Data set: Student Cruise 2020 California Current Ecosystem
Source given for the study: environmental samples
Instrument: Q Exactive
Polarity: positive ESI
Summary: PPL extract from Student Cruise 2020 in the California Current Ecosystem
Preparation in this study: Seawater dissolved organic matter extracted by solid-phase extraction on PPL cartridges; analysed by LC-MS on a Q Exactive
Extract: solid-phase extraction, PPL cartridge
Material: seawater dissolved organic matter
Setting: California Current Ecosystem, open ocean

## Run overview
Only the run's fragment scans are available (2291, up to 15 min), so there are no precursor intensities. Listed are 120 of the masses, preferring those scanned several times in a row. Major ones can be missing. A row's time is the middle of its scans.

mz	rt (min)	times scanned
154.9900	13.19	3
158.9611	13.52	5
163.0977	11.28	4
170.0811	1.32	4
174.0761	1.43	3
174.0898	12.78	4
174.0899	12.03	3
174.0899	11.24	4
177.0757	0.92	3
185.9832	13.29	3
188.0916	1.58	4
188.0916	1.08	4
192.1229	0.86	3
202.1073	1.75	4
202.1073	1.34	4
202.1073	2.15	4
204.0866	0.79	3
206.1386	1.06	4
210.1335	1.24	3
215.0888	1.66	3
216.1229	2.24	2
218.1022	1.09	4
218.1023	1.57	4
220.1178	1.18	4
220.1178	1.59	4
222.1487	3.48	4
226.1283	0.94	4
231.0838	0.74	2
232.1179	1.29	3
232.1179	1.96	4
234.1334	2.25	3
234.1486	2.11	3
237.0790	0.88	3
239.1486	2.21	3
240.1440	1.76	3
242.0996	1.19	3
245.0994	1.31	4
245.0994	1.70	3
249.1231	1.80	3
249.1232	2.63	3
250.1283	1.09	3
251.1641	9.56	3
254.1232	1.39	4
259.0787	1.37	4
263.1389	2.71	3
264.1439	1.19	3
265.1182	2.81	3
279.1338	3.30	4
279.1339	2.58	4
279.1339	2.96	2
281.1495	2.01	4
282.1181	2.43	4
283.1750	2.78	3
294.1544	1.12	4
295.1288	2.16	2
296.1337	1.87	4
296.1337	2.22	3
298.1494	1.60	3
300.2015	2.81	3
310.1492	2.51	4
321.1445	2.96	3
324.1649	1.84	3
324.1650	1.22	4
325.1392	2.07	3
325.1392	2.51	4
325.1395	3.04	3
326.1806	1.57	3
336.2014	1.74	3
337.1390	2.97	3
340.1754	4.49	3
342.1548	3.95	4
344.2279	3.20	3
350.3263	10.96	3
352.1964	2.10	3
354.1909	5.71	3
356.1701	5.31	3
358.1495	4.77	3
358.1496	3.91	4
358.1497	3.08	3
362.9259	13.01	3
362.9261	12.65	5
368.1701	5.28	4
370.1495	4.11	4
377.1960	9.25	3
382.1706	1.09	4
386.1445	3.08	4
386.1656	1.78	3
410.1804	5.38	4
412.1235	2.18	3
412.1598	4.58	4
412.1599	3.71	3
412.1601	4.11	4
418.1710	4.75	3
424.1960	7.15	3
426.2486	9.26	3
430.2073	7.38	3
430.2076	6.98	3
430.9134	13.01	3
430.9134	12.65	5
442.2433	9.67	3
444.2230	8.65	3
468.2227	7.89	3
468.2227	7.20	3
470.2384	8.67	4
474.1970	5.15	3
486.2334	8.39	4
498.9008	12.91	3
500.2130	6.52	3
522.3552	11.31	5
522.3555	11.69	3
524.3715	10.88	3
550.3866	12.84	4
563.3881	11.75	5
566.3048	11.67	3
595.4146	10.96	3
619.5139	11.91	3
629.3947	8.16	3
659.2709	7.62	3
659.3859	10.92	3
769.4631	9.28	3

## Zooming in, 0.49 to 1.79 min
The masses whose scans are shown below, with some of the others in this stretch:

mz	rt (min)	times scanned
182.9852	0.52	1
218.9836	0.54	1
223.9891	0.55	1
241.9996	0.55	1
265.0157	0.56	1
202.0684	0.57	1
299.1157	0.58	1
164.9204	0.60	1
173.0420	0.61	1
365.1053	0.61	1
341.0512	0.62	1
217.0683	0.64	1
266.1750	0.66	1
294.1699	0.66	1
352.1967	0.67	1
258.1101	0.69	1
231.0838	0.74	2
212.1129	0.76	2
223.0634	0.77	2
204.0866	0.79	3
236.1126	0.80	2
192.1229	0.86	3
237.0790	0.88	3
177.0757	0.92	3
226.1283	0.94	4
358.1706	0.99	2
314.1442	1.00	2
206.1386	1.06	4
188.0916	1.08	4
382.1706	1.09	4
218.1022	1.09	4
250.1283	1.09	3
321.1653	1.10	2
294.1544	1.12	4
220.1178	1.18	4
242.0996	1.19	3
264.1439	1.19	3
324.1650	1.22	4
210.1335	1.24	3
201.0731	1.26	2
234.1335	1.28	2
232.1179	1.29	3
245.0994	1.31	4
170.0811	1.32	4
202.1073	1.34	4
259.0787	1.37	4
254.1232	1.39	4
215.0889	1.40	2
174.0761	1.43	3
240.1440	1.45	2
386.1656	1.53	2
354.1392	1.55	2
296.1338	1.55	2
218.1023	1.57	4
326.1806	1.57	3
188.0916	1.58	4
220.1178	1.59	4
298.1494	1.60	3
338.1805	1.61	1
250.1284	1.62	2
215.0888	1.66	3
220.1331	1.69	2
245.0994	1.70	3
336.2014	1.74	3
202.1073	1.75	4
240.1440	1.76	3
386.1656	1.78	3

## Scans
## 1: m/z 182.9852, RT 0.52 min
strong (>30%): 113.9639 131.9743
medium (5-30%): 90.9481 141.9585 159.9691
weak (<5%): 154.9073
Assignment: Likely inorganic or metal-containing ion. (p = 0.80)

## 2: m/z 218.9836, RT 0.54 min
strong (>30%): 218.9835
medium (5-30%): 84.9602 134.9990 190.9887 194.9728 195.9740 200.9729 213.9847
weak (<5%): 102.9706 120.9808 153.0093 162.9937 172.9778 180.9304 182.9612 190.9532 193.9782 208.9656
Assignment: Likely inorganic or metal-containing ion. (p = 0.80)

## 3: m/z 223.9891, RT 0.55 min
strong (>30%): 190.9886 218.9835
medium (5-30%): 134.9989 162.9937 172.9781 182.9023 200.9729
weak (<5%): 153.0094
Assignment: Likely metal adduct ion. (p = 0.58)

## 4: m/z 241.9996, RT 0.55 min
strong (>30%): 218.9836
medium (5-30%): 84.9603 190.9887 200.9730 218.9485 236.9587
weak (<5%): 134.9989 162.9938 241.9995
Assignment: Likely inorganic or metal-containing ion. (p = 0.80)

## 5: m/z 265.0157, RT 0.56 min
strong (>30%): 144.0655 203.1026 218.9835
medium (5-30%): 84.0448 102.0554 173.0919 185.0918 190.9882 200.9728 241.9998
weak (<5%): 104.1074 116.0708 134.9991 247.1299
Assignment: Likely inorganic or metal-containing ion. This scan alone may not settle the call. (p = 0.78)

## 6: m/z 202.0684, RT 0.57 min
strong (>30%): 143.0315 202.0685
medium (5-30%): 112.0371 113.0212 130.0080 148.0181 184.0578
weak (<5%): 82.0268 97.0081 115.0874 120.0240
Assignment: Tentatively Glucosamine, NC1C(O)OC(CO)C(O)C1O (C6H13NO5, [M+Na]+). (p = 0.57). Likely class: Organooxygen compounds.
Annotated peaks: 112.0371 = C3H7NNaO2+ (loss of C3H6O3); 113.0212 = C3H6NaO3+ (loss of C3H7NO2); 143.0315 = C4H8NaO4+ (loss of C2H5NO); 184.0578 = C6H11NNaO4+ (loss of H2O); 202.0685 = C6H13NNaO5+ precursor
Possible structures for C6H13NO5 [M+Na]+ (probability): Glucosamine, NC1C(O)OC(CO)C(O)C1O (0.57); 2-amino-3,4,5,6-tetrahydroxyhexanal, NC(C=O)C(O)C(O)C(O)CO (0.10); none of these (0.33)

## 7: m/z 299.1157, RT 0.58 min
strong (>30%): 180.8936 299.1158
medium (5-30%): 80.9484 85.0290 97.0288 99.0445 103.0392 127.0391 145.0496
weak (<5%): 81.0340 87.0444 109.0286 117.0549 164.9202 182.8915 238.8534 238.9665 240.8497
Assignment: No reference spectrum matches. Formula: undetermined. By mass alone: 127.0391 C6H7O3+, 117.0549 C5H9O3+, 109.0286 C6H5O2+, 103.0392 C4H7O3+, 99.0445 C5H7O2+, 97.0288 C5H5O2+, 87.0444 C4H7O2+, 85.0290 C4H5O2+, 81.0340 C5H5O+.

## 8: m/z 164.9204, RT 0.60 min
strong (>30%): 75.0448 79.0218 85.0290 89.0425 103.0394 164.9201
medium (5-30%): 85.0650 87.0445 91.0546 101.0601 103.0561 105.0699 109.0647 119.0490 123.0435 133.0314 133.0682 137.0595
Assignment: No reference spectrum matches. Formula: undetermined.

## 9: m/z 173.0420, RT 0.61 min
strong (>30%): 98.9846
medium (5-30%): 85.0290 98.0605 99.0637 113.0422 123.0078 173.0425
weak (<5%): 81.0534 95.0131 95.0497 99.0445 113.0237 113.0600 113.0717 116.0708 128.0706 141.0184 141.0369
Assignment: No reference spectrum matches. Candidate ion formulas, none certain: C5H10NaO5+ 0.19.

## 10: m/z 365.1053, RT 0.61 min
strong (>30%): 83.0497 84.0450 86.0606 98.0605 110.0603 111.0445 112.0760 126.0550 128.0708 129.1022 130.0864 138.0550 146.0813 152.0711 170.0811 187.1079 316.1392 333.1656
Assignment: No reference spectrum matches. Formula: undetermined. By mass alone: 152.0711 C8H10NO2+, 146.0813 C6H12NO3+, 138.0550 C7H8NO2+, 130.0864 C6H12NO2+, 129.1022 C6H13N2O+, 128.0708 C6H10NO2+, 126.0550 C6H8NO2+, 112.0760 C6H10NO+, 111.0445 C6H7O2+, 110.0603 C6H8NO+, 98.0605 C5H8NO+, 86.0606 C4H8NO+, 84.0450 C4H6NO+, 83.0497 C5H7O+.

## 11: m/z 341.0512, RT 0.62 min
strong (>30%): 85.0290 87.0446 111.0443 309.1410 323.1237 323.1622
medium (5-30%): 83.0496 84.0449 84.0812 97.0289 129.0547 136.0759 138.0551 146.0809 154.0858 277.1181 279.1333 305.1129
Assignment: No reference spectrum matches. Formula: undetermined. By mass alone: 138.0551 C7H8NO2+, 136.0759 C8H10NO+, 129.0547 C6H9O3+, 111.0443 C6H7O2+, 97.0289 C5H5O2+, 87.0446 C4H7O2+, 85.0290 C4H5O2+, 84.0812 C5H10N+, 84.0449 C4H6NO+, 83.0496 C5H7O+.

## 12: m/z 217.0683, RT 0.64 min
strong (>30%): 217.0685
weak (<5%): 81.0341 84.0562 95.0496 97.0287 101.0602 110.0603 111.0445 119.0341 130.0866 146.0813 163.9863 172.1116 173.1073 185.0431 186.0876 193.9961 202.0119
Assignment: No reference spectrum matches. Formula: undetermined. Losses from the precursor: CH4O to 185.0431. By mass alone: 119.0341 C4H7O4+, 110.0603 C6H8NO+, 101.0602 C5H9O2+, 84.0562 C3H6N3+, 81.0341 C5H5O+.

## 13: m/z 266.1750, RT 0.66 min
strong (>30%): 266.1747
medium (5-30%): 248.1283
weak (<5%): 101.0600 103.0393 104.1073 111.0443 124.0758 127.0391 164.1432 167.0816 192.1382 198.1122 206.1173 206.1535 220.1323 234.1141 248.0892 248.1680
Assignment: Tentative composition C15H24NO3+. (p = 0.64).
Annotated peaks: 101.0600 = C5H9O2+; 103.0393 = C4H7O3+; 104.1073 = C5H14NO+; 111.0443 = C6H7O2+; 124.0758 = C7H10NO+; 127.0391 = C6H7O3+; 164.1432 = C11H18N+; 192.1382 = C12H18NO+ (loss of C3H6O2); 198.1122 = C10H16NO3+ (loss of C5H8); 206.1173 = C12H16NO2+ (loss of C3H8O); 266.1747 = C15H24NO3+ precursor

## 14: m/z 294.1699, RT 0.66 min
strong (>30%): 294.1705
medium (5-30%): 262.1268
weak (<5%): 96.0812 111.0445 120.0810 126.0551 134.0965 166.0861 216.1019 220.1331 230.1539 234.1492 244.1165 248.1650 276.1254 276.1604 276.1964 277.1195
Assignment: Tentative composition C16H24NO4+. (p = 0.88).
Annotated peaks: 96.0812 = C6H10N+; 111.0445 = C6H7O2+; 120.0810 = C8H10N+; 126.0551 = C6H8NO2+; 134.0965 = C9H12N+; 166.0861 = C9H12NO2+; 216.1019 = C13H14NO2+; 220.1331 = C13H18NO2+ (loss of C3H6O2); 230.1539 = C15H20NO+ (loss of CH2O2 + H2O); 234.1492 = C14H20NO2+ (loss of C2H4O2); 248.1650 = C15H22NO2+ (loss of CH2O2); 276.1604 = C16H22NO3+ (loss of H2O); 294.1705 = C16H24NO4+ precursor

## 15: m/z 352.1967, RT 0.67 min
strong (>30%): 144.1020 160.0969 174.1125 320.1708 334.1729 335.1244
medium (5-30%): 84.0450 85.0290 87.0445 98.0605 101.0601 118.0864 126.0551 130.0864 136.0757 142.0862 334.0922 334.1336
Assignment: Likely formula C15H29NO8 ([M+H]+, ion C15H30NO8+). (p = 0.91). Likely class: Organooxygen compounds. This scan alone may not settle the call.
Annotated peaks: 84.0450 = C4H6NO+; 85.0290 = C4H5O2+; 87.0445 = C4H7O2+; 98.0605 = C5H8NO+; 101.0601 = C5H9O2+; 118.0864 = C5H12NO2+; 126.0551 = C6H8NO2+; 130.0864 = C6H12NO2+; 136.0757 = C8H10NO+; 142.0862 = C7H12NO2+; 144.1020 = C7H14NO2+; 160.0969 = C7H14NO3+; 174.1125 = C8H16NO3+; 320.1708 = C14H26NO7+ (loss of CH4O)

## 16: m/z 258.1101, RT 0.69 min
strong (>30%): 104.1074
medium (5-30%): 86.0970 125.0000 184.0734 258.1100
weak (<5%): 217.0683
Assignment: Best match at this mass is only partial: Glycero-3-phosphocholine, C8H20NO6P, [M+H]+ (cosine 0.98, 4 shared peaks). Candidate ion formulas, none certain: C8H21NO6P+ 0.72. If C8H21NO6P+: assigned product ions: 184.0734 C5H15NO4P+, 125.0000 C2H6O4P+, 104.1074 C5H14NO+, 86.0970 C5H12N+.

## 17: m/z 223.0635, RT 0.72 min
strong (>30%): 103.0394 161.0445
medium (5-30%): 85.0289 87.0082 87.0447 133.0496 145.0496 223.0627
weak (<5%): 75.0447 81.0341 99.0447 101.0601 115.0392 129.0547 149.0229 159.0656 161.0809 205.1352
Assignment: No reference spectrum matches. Formula: undetermined. By mass alone: 103.0394 C4H7O3+, 87.0447 C4H7O2+, 87.0082 C3H3O3+, 85.0289 C4H5O2+.

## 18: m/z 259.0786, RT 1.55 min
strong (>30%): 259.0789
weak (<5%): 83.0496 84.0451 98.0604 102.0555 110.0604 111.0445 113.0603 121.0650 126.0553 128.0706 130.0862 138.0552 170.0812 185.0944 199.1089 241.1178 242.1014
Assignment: Ion formula C9H16NaO7+; adduct and structure open. This ion alone may not settle the call.

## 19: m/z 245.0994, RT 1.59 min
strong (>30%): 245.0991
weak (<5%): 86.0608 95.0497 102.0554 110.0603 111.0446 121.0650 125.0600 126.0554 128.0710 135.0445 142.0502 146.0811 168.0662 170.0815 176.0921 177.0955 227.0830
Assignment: Tentative composition C9H18NaO6+. This scan alone may not settle the call.

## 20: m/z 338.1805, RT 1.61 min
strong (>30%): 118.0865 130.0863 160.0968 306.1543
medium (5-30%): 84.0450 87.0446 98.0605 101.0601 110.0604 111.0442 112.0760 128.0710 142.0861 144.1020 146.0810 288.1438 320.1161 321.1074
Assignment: Likely formula C14H27NO8 ([M+H]+, ion C14H28NO8+). (p = 0.97). Likely class: Organooxygen compounds.
Annotated peaks: 84.0450 = C4H6NO+; 87.0446 = C4H7O2+; 98.0605 = C5H8NO+; 101.0601 = C5H9O2+; 110.0604 = C6H8NO+; 111.0442 = C6H7O2+; 112.0760 = C6H10NO+; 118.0865 = C5H12NO2+; 128.0710 = C6H10NO2+; 130.0863 = C6H12NO2+; 142.0861 = C7H12NO2+; 144.1020 = C7H14NO2+; 146.0810 = C6H12NO3+; 160.0968 = C7H14NO3+

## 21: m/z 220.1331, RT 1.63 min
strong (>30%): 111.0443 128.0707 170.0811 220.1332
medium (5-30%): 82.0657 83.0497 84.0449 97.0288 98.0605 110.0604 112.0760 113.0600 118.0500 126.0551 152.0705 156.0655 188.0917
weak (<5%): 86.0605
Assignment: Likely formula C13H17NO2 ([M+H]+, ion C13H18NO2+). (p = 0.78).
Annotated peaks: 82.0657 = C5H8N+; 83.0497 = C5H7O+; 84.0449 = C4H6NO+; 86.0605 = C4H8NO+; 97.0288 = C5H5O2+; 98.0605 = C5H8NO+; 110.0604 = C6H8NO+; 111.0443 = C6H7O2+; 112.0760 = C6H10NO+; 113.0600 = C6H9O2+; 126.0551 = C6H8NO2+ (loss of C7H10); 128.0707 = C6H10NO2+ (loss of C7H8); 152.0705 = C8H10NO2+ (loss of C5H8); 220.1332 = C13H18NO2+ precursor

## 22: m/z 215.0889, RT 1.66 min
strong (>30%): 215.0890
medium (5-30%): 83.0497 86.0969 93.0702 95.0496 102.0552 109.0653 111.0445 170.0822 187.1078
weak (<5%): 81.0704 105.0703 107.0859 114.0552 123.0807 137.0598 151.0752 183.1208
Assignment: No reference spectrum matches. Formula: undetermined. By mass alone: 105.0703 C8H9+.

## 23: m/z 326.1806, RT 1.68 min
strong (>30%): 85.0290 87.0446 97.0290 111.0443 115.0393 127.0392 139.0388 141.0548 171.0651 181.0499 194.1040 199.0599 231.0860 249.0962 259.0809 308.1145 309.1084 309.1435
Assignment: Tentative composition C13H28NO8+. This ion alone may not settle the call. (p = 0.69).
Annotated peaks: 85.0290 = C4H5O2+; 87.0446 = C4H7O2+; 97.0290 = C5H5O2+; 111.0443 = C6H7O2+; 115.0393 = C5H7O3+; 127.0392 = C6H7O3+; 139.0388 = C7H7O3+; 141.0548 = C7H9O3+; 171.0651 = C8H11O4+; 231.0860 = C10H15O6+

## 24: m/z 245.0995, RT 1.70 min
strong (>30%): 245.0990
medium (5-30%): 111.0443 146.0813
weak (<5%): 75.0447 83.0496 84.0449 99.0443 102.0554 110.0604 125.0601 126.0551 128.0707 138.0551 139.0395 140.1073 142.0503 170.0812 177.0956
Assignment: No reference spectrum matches. Formula: undetermined. By mass alone: 170.0812 C8H12NO3+, 140.1073 C8H14NO+, 138.0551 C7H8NO2+, 128.0707 C6H10NO2+, 126.0551 C6H8NO2+, 110.0604 C6H8NO+, 102.0554 C4H8NO2+, 84.0449 C4H6NO+, 83.0496 C5H7O+, 75.0447 C3H7O2+.

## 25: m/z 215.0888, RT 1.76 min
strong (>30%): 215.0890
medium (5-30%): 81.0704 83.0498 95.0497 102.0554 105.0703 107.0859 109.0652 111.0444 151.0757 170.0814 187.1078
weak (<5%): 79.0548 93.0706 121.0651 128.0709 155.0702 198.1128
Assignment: Tentative composition C8H16NaO5+.

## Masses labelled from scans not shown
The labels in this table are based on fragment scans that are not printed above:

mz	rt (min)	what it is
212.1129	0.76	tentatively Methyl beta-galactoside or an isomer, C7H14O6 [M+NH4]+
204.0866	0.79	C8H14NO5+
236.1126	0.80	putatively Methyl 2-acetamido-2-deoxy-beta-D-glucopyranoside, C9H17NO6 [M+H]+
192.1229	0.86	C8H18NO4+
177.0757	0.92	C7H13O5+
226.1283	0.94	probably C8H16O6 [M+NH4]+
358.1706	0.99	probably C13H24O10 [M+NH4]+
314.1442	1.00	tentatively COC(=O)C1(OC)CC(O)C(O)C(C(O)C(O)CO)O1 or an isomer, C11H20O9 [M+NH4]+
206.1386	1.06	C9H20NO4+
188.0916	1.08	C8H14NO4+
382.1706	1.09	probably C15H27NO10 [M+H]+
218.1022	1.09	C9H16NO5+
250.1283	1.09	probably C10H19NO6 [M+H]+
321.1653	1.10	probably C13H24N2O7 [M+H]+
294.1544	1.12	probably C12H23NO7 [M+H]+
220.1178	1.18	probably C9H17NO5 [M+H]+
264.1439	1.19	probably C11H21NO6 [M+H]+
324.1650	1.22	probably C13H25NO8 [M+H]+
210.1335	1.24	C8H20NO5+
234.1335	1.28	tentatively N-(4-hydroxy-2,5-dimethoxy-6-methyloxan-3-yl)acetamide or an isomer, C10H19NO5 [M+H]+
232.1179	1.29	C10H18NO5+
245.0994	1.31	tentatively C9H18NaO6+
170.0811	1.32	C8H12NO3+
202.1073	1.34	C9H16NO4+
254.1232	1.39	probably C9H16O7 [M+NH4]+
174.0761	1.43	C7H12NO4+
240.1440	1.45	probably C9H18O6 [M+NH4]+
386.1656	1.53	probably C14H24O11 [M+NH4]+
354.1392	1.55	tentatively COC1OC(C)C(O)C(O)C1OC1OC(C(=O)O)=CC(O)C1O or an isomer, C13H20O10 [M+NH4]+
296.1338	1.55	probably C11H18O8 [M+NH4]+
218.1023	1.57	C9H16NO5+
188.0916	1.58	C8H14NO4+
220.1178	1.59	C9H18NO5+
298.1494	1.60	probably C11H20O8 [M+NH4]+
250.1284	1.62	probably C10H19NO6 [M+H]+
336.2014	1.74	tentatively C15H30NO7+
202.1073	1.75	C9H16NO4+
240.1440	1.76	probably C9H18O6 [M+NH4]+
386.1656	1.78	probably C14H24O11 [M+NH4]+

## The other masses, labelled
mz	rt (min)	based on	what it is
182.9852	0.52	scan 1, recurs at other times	probably an inorganic or metal-containing ion (perhaps background, or a peak's tail)
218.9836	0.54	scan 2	probably an inorganic or metal-containing ion
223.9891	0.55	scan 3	probably a metal adduct ion
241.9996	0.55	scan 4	probably an inorganic or metal-containing ion
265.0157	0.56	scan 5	probably an inorganic or metal-containing ion
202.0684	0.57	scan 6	tentatively Glucosamine, C6H13NO5 [M+Na]+
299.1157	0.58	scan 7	unassigned
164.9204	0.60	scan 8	unassigned
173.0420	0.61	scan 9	unassigned
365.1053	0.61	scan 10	unassigned
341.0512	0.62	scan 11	unassigned
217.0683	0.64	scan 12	unassigned
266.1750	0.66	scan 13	tentatively C15H24NO3+
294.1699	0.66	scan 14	tentatively C16H24NO4+
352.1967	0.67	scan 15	probably C15H29NO8 [M+H]+
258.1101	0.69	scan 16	unassigned
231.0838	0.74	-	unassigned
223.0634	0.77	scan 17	unassigned
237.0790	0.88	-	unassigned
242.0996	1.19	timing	probably [M+Na]+ of the molecule that gives 220.1178 (C9H17NO5)
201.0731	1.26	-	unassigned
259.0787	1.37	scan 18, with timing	probably [M+Na]+ of the molecule that gives 254.1232 (C9H16O7)
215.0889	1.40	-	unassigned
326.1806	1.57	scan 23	tentatively C13H28NO8+
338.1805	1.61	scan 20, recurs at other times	probably C14H27NO8 [M+H]+ (perhaps background, or a peak's tail)
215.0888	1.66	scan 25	tentatively C8H16NaO5+
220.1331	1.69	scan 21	probably C13H17NO2 [M+H]+
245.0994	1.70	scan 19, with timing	probably [M+Na]+ of the molecule that gives 240.1440 (C9H18O6)

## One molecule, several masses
- At 1.18 min, 2 masses probably come from one molecule, C9H17NO5: 220.1178 [M+H]+ and 242.0996 [M+Na]+.
- At 1.39 min, 2 masses probably come from one molecule, C9H16O7: 254.1232 [M+NH4]+ and 259.0787 [M+Na]+.
- At 1.76 min, 2 masses probably come from one molecule, C9H18O6: 240.1440 [M+NH4]+ and 245.0994 [M+Na]+.